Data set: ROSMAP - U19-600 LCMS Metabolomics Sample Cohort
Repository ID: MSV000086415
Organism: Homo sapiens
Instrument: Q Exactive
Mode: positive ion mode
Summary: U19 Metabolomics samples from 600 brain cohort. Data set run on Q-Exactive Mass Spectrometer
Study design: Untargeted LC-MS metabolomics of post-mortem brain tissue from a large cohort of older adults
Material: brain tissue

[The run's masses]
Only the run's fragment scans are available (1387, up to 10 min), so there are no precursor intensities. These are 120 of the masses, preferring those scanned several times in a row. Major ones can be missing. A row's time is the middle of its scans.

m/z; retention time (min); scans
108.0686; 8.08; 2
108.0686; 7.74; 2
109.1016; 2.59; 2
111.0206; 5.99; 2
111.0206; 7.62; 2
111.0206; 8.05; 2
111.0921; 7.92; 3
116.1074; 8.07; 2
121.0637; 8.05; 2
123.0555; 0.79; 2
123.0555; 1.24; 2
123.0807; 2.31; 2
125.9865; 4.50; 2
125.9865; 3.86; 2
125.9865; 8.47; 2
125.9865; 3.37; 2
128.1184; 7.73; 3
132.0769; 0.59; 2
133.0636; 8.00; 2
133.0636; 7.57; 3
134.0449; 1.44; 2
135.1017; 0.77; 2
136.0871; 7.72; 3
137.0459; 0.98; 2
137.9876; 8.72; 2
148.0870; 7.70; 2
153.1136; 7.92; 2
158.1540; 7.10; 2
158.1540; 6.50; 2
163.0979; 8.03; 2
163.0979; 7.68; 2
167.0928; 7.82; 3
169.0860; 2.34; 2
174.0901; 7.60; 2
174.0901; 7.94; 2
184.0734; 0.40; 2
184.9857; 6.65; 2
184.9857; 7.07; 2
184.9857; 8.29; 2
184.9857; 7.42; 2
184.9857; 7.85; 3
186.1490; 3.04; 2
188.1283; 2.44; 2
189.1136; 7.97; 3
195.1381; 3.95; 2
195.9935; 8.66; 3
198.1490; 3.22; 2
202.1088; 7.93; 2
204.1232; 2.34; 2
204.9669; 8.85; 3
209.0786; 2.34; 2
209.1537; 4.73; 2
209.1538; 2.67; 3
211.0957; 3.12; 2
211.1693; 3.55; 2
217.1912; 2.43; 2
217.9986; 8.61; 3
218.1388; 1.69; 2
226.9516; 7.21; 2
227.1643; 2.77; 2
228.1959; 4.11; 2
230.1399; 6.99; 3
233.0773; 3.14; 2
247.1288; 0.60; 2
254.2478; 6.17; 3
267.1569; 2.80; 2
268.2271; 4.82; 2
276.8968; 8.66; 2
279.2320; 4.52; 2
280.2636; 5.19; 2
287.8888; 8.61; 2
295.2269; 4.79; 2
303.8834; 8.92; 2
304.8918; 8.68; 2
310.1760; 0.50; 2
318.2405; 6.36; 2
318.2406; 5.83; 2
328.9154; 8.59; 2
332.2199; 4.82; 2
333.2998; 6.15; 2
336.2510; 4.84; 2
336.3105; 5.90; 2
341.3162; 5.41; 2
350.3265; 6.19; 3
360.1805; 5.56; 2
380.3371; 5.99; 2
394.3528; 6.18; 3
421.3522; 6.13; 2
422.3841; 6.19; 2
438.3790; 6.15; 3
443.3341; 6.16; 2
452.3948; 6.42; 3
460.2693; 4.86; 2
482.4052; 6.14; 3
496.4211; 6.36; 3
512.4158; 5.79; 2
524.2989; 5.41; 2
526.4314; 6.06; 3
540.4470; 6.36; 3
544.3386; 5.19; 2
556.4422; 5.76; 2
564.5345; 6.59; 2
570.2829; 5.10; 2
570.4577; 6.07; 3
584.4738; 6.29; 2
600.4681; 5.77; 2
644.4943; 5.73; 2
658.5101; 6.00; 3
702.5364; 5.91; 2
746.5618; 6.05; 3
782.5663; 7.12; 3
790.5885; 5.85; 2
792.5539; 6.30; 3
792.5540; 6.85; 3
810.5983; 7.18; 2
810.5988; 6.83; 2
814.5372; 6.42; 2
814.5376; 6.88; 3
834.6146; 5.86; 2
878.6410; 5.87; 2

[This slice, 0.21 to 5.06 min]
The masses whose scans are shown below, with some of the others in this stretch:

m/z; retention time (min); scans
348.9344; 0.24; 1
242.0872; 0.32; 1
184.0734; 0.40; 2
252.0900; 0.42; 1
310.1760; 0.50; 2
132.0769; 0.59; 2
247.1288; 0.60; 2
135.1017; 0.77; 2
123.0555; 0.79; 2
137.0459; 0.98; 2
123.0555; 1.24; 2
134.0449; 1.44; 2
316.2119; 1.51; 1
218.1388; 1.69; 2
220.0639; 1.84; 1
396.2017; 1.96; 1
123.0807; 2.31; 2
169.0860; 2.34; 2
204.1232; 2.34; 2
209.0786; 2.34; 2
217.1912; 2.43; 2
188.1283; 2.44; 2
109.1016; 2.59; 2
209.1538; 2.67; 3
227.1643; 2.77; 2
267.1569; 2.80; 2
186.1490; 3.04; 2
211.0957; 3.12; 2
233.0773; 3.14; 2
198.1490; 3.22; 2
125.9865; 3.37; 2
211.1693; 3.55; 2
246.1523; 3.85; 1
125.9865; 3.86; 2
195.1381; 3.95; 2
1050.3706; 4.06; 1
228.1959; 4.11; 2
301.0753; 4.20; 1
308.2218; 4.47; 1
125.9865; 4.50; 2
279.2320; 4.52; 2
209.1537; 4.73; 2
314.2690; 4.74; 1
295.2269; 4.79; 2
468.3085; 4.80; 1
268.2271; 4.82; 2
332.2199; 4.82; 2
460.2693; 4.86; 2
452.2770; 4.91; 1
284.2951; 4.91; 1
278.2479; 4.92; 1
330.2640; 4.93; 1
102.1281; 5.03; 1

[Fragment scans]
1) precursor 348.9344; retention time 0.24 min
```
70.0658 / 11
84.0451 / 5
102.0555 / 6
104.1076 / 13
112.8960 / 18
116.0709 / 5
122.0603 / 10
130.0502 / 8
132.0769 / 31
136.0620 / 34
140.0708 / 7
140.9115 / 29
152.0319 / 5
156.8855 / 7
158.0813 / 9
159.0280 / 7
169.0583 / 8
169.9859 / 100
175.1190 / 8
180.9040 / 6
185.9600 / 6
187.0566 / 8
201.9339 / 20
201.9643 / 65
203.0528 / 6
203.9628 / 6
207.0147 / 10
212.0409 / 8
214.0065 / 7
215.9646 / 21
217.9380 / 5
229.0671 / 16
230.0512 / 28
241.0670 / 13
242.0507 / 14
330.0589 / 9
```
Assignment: Low-mass fragments fit 140.0708 C7H10NO2+, 136.0620 C5H6N5+, 130.0502 C5H8NO3+, 122.0603 C7H8NO+, 116.0709 C5H10NO2+, 104.1076 C5H14NO+, 102.0555 C4H8NO2+, 84.0451 C4H6NO+. Possible markers: 136.0620 (protonated adenine).

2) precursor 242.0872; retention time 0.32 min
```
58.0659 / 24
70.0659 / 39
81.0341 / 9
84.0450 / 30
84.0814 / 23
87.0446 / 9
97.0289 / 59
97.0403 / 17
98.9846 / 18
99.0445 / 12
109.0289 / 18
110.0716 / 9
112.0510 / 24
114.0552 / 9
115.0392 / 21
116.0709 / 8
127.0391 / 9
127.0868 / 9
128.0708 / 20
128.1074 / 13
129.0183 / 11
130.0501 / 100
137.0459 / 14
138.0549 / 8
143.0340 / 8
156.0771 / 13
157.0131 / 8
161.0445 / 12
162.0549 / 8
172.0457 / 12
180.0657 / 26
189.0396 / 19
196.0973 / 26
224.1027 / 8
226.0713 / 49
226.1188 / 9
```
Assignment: Low-mass fragments fit 156.0771 C6H10N3O2+, 137.0459 C5H5N4O+, 112.0510 C4H6N3O+, 110.0716 C5H8N3+, 97.0403 C4H5N2O+.

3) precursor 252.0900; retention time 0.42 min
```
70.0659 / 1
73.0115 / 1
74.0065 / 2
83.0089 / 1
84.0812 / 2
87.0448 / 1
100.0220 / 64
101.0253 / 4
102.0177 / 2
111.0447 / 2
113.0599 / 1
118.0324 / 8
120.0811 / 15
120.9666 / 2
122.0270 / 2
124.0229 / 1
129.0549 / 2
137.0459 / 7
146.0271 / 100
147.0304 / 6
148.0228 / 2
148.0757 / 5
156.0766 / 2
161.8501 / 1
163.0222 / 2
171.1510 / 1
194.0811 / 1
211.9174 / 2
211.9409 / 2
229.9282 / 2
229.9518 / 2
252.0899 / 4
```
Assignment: Formula candidates: C9H18NO5S+, score 0.76. If right, neutral C9H17NO5S, [M+H]+. If C9H18NO5S+: fragments: 148.0757 C9H10NO+, 146.0271 C5H8NO2S+, 120.0811 C8H10N+, 118.0324 C4H8NOS+, 100.0220 C4H6NS+.

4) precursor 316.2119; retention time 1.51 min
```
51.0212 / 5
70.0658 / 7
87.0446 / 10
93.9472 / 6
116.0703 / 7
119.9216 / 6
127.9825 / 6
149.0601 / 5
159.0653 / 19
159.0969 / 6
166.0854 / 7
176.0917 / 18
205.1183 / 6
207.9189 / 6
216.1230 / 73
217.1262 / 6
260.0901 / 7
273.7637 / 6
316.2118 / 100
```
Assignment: The ion is C16H30NO5+. Confidence 0.99.
Possible structures for C16H29NO5 [M+H]+ (probability): COC(=O)CCC(=O)OCCN1C(C)(C)CC(O)CC1(C)C (0.21) | CC1(C)CC(O)CC(C)(C)N1CCOC(=O)CCCC(=O)O (in silico) (0.06) | C=C(CC(=O)OC)OOCCN1C(C)(C)CC(O)CC1(C)C (0.05) | COC(=O)CCC(=O)OCCN1C(C)(C)CCC(O)C1(C)C (0.04) | something else (0.64)
Assigned peaks: 70.0658 = C4H8N+ | 87.0446 = C4H7O2+ | 116.0703 = C5H10NO2+ | 149.0601 = C9H9O2+ | 159.0653 = C7H11O4+ | 176.0917 = C7H14NO4+ | 216.1230 = C10H18NO4+ | 316.2118 = C16H30NO5+ (precursor)

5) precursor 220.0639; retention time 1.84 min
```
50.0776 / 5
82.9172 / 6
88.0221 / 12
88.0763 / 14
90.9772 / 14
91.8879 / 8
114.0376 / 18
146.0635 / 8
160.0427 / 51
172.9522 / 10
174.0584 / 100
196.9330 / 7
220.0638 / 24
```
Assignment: Ion C8H14NO4S+, likely [M+H]+ of C8H13NO4S; structure open. Confidence 0.98. Class: Carboxylic acids and derivatives.
Possible structures for C8H13NO4S [M+H]+ (probability): COC(=O)C(C)N1CSCC1C(=O)O (in silico) (0.16) | something else (0.84)
Assigned peaks: 88.0221 = C3H6NS+ | 88.0763 = C4H10NO+ | 114.0376 = C5H8NS+ | 146.0635 = C6H12NOS+ loss of C2H2O3 | 160.0427 = C6H10NO2S+ loss of C2H4O2 | 174.0584 = C7H12NO2S+ loss of CH2O2 | 220.0638 = C8H14NO4S+ (precursor)

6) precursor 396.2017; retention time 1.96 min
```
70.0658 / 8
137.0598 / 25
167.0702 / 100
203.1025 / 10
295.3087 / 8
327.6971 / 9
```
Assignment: The ion is C20H30NO7+. Confidence 0.99.
Assigned peaks: 137.0598 = C8H9O2+ | 167.0702 = C9H11O3+

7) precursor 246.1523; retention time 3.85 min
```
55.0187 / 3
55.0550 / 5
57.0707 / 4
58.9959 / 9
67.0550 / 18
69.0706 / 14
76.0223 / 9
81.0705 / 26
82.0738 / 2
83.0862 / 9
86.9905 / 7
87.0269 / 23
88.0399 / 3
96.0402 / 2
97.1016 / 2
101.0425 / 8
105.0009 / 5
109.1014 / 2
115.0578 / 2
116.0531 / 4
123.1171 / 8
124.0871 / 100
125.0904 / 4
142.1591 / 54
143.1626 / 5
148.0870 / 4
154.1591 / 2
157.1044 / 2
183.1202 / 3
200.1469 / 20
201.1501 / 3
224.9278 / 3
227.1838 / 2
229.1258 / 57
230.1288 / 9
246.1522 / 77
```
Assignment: The ion is C12H24NO2S+. Confidence 0.99.
Assigned peaks: 55.0550 = C4H7+ | 58.9959 = C2H3S+ | 67.0550 = C5H7+ | 69.0706 = C5H9+ | 76.0223 = C2H6NS+ | 81.0705 = C6H9+ | 83.0862 = C6H11+ | 86.9905 = C3H3OS+ | 87.0269 = C4H7S+ | 101.0425 = C5H9S+ | 105.0009 = C3H5O2S+ | 116.0531 = C5H10NS+ | 123.1171 = C9H15+ | 142.1591 = C9H20N+ | 200.1469 = C11H22NS+ loss of CH2O2 | 229.1258 = C12H21O2S+ loss of NH3 | 246.1522 = C12H24NO2S+ (precursor)

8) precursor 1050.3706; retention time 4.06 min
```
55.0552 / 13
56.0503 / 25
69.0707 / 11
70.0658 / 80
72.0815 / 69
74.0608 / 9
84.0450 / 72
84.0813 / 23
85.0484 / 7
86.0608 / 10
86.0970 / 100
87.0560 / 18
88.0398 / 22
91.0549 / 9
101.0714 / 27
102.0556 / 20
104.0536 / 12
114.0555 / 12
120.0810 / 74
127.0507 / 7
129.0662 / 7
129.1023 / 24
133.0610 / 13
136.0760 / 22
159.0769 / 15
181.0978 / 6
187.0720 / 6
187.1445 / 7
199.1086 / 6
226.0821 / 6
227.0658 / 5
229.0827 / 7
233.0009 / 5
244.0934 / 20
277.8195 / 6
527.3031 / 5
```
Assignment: Low-mass fragments fit 159.0769 C6H11N2O3+, 136.0760 C8H10NO+, 129.1023 C6H13N2O+, 129.0662 C5H9N2O2+, 127.0507 C5H7N2O2+, 120.0810 C8H10N+, 114.0555 C5H8NO2+, 102.0556 C4H8NO2+, 101.0714 C4H9N2O+, 91.0549 C7H7+, 88.0398 C3H6NO2+, 87.0560 C3H7N2O+, 86.0970 C5H12N+, 86.0608 C4H8NO+, 84.0813 C5H10N+, 84.0450 C4H6NO+, 72.0815 C4H10N+. Possible markers: 136.0760 (tyrosine immonium), 120.0810 (phenylalanine immonium), 86.0970 (leucine or isoleucine immonium).

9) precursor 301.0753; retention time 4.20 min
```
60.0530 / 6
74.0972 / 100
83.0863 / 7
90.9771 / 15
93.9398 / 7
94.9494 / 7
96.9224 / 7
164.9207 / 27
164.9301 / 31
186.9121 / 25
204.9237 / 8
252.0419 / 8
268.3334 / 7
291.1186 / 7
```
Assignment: Best ion formula, uncertain: C18H15NaOP+. This ion alone may not settle the call. Some main peaks are unassigned, so the spectrum may be mixed.

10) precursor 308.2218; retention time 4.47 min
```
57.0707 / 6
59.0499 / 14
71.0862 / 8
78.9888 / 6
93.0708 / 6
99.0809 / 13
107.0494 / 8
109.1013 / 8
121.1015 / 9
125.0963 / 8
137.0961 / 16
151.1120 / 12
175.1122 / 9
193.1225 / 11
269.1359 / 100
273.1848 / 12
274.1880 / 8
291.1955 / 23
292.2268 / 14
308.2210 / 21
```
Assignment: Best ion formula, uncertain: C18H30NO3+.

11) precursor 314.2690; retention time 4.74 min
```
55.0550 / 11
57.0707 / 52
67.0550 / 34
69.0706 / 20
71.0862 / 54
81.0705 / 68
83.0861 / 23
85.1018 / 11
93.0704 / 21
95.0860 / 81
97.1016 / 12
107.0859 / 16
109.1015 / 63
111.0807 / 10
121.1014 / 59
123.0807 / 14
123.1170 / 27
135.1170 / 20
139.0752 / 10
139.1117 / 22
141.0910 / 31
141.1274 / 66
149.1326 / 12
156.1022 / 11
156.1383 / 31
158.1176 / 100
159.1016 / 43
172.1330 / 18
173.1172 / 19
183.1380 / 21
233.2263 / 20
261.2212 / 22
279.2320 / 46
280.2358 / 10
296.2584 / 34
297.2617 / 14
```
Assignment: The ion is C18H36NO3+. Confidence 1.00.
Assigned peaks: 55.0550 = C4H7+ | 57.0707 = C4H9+ | 67.0550 = C5H7+ | 69.0706 = C5H9+ | 71.0862 = C5H11+ | 81.0705 = C6H9+ | 83.0861 = C6H11+ | 85.1018 = C6H13+ | 93.0704 = C7H9+ | 95.0860 = C7H11+ | 97.1016 = C7H13+ | 107.0859 = C8H11+ | 109.1015 = C8H13+ | 111.0807 = C7H11O+ | 121.1014 = C9H13+ | 123.0807 = C8H11O+ | 123.1170 = C9H15+ | 135.1170 = C10H15+ | 139.0752 = C8H11O2+ | 139.1117 = C9H15O+ | 141.0910 = C8H13O2+ | 141.1274 = C9H17O+ | 149.1326 = C11H17+ | 156.1022 = C8H14NO2+ | 156.1383 = C9H18NO+ | 158.1176 = C8H16NO2+ | 159.1016 = C8H15O3+ | 172.1330 = C9H18NO2+ | 173.1172 = C9H17O3+ | 183.1380 = C11H19O2+ | 233.2263 = C17H29+ | 261.2212 = C18H29O+ loss of 2 H2O + NH3 | 279.2320 = C18H31O2+ loss of H2O + NH3 | 296.2584 = C18H34NO2+ loss of H2O

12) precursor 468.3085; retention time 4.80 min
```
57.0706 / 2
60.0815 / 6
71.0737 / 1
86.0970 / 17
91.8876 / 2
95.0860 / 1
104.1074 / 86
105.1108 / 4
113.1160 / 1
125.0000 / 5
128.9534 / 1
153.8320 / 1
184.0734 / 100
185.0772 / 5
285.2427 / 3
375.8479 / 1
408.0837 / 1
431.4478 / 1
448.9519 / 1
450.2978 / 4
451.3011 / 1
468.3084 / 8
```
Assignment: Lipid: LPC 14:0 (C22H46NO7P, [M+H]+).
Assigned peaks: 60.0815 = C3H10N+ | 86.0970 = C5H12N+ | 104.1074 = C5H14NO+ | 125.0000 = C2H6O4P+ | 184.0734 = C5H15NO4P+ | 468.3084 = C22H47NO7P+ (precursor)

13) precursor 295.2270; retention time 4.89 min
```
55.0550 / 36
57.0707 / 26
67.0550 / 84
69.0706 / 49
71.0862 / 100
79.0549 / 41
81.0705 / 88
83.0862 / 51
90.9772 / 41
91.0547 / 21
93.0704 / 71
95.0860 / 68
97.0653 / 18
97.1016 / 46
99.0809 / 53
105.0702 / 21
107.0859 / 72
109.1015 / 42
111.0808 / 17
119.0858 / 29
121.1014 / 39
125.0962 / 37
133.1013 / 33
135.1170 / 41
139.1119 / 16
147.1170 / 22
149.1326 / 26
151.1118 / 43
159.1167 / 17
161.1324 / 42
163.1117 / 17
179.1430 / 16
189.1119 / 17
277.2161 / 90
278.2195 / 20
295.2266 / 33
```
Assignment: The ion is C18H31O3+. Confidence 1.00.
Assigned peaks: 55.0550 = C4H7+ | 57.0707 = C4H9+ | 67.0550 = C5H7+ | 69.0706 = C5H9+ | 71.0862 = C5H11+ | 79.0549 = C6H7+ | 81.0705 = C6H9+ | 83.0862 = C6H11+ | 91.0547 = C7H7+ | 93.0704 = C7H9+ | 95.0860 = C7H11+ | 97.0653 = C6H9O+ | 97.1016 = C7H13+ | 99.0809 = C6H11O+ | 105.0702 = C8H9+ | 107.0859 = C8H11+ | 109.1015 = C8H13+ | 111.0808 = C7H11O+ | 119.0858 = C9H11+ | 121.1014 = C9H13+ | 125.0962 = C8H13O+ | 133.1013 = C10H13+ | 135.1170 = C10H15+ | 139.1119 = C9H15O+ | 147.1170 = C11H15+ | 149.1326 = C11H17+ | 151.1118 = C10H15O+ | 159.1167 = C12H15+ | 161.1324 = C12H17+ | 163.1117 = C11H15O+ | 179.1430 = C12H19O+ | 277.2161 = C18H29O2+ loss of H2O | 295.2266 = C18H31O3+ (precursor)

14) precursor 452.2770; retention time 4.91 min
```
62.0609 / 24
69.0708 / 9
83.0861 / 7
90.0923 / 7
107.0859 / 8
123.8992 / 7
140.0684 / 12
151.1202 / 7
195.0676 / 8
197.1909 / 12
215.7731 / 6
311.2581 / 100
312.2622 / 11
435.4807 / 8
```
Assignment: [M+H]+ of LPE 16:1, C21H42NO7P (rule-based lipid annotation).
Assigned peaks: 62.0609 = C2H8NO+ | 69.0708 = C5H9+ | 83.0861 = C6H11+ | 90.0923 = C4H12NO+ | 107.0859 = C8H11+ | 197.1909 = C13H25O+ | 311.2581 = C19H35O3+

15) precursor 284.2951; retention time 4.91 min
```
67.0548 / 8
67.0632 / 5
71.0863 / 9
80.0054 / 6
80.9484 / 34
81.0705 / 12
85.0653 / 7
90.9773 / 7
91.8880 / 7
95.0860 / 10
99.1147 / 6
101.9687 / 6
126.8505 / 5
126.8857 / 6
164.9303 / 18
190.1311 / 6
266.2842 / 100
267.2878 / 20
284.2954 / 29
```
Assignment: Ion C18H38NO+, likely [M+H]+ of C18H37NO; structure open. Confidence 0.92.
Assigned peaks: 67.0548 = C5H7+ | 71.0863 = C5H11+ | 81.0705 = C6H9+ | 85.0653 = C5H9O+ | 95.0860 = C7H11+ | 266.2842 = C18H36N+ loss of H2O | 284.2954 = C18H38NO+ (precursor)

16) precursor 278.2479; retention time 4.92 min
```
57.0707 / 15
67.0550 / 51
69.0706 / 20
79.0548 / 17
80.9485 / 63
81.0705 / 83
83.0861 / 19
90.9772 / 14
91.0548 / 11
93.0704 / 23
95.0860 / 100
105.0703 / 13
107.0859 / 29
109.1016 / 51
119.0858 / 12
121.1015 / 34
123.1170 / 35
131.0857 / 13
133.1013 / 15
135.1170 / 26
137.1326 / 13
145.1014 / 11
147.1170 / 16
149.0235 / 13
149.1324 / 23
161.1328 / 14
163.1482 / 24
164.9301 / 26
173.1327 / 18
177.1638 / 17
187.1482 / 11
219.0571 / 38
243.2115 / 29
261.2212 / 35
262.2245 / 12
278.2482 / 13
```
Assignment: The ion is C18H32NO+. Confidence 0.96.
Assigned peaks: 57.0707 = C4H9+ | 67.0550 = C5H7+ | 69.0706 = C5H9+ | 79.0548 = C6H7+ | 81.0705 = C6H9+ | 83.0861 = C6H11+ | 91.0548 = C7H7+ | 93.0704 = C7H9+ | 95.0860 = C7H11+ | 105.0703 = C8H9+ | 107.0859 = C8H11+ | 109.1016 = C8H13+ | 119.0858 = C9H11+ | 121.1015 = C9H13+ | 123.1170 = C9H15+ | 131.0857 = C10H11+ | 133.1013 = C10H13+ | 135.1170 = C10H15+ | 137.1326 = C10H17+ | 145.1014 = C11H13+ | 147.1170 = C11H15+ | 149.1324 = C11H17+ | 161.1328 = C12H17+ | 163.1482 = C12H19+ | 177.1638 = C13H21+ | 243.2115 = C18H27+ loss of H2O + NH3 | 261.2212 = C18H29O+ loss of NH3 | 278.2482 = C18H32NO+ (precursor)

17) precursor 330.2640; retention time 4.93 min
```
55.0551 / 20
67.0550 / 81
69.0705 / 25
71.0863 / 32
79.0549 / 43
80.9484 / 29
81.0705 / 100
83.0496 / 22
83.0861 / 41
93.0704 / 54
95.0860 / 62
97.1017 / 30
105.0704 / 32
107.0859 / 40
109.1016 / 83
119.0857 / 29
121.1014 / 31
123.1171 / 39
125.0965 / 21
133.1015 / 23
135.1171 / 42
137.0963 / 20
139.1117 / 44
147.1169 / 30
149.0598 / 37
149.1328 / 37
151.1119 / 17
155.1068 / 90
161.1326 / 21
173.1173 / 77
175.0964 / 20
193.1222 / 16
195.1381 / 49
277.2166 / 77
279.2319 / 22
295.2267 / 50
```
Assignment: Ion C18H36NO4+, likely [M+NH4]+ of C18H32O4; structure open. Confidence 0.97.
Assigned peaks: 55.0551 = C4H7+ | 67.0550 = C5H7+ | 69.0705 = C5H9+ | 71.0863 = C5H11+ | 79.0549 = C6H7+ | 81.0705 = C6H9+ | 83.0496 = C5H7O+ | 83.0861 = C6H11+ | 93.0704 = C7H9+ | 95.0860 = C7H11+ | 97.1017 = C7H13+ | 105.0704 = C8H9+ | 107.0859 = C8H11+ | 109.1016 = C8H13+ | 119.0857 = C9H11+ | 121.1014 = C9H13+ | 123.1171 = C9H15+ | 125.0965 = C8H13O+ | 133.1015 = C10H13+ | 135.1171 = C10H15+ | 137.0963 = C9H13O+ | 139.1117 = C9H15O+ | 147.1169 = C11H15+ | 149.0598 = C9H9O2+ | 149.1328 = C11H17+ | 151.1119 = C10H15O+ | 155.1068 = C9H15O2+ | 161.1326 = C12H17+ | 173.1173 = C9H17O3+ | 175.0964 = C8H15O4+ | 277.2166 = C18H29O2+ loss of 2 H2O + NH3 | 295.2267 = C18H31O3+ loss of H2O + NH3

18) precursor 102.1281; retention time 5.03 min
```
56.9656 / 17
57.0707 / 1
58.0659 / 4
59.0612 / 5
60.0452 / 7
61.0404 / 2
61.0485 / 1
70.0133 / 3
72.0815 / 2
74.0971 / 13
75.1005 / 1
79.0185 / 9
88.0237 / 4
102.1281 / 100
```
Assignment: Ion C6H16N+, likely [M+H]+ of C6H15N; structure open.

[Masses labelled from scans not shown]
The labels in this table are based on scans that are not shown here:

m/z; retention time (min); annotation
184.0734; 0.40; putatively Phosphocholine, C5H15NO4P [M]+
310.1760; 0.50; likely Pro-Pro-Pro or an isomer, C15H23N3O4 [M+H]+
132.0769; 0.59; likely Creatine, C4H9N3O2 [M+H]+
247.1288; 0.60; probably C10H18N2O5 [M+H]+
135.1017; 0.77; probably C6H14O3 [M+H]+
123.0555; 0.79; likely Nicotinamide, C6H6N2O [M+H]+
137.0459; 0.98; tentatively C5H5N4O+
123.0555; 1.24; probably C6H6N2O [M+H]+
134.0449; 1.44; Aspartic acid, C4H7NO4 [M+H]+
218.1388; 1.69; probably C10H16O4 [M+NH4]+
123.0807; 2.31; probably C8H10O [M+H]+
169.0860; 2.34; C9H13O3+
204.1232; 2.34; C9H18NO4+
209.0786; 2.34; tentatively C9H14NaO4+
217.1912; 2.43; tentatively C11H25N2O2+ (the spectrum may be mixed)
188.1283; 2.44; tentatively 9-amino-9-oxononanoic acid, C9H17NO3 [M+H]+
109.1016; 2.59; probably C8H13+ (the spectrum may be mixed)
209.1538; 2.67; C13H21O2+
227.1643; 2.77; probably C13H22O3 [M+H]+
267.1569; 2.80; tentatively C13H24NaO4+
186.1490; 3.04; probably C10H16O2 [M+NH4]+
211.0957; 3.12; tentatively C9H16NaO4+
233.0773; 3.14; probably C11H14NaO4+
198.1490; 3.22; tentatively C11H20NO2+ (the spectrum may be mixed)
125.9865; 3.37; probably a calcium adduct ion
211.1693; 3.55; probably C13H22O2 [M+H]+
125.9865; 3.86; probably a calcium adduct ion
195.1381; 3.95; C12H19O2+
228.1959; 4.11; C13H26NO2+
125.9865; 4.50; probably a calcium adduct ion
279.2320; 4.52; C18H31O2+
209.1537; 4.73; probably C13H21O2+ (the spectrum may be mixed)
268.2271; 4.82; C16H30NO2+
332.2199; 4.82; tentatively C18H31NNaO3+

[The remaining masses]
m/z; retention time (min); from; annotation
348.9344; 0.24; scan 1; unknown
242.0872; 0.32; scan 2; unknown
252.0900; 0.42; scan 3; unknown
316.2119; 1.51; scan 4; C16H30NO5+
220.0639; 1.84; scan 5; probably C8H13NO4S [M+H]+
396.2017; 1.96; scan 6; C20H30NO7+
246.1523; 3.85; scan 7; C12H24NO2S+
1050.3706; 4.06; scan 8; unknown
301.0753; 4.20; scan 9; tentatively C18H15NaOP+ (the spectrum may be mixed)
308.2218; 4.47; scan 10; tentatively C18H30NO3+
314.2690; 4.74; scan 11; C18H36NO3+
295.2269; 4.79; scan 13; C18H31O3+
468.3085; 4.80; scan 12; LPC 14:0, C22H46NO7P [M+H]+
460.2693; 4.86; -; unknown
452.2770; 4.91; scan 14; LPE 16:1, C21H42NO7P [M+H]+
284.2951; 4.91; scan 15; probably C18H37NO [M+H]+
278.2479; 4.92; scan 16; C18H32NO+
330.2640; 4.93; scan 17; probably C18H32O4 [M+NH4]+
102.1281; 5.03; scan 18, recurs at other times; probably C6H15N [M+H]+ (perhaps background, or a peak's tail)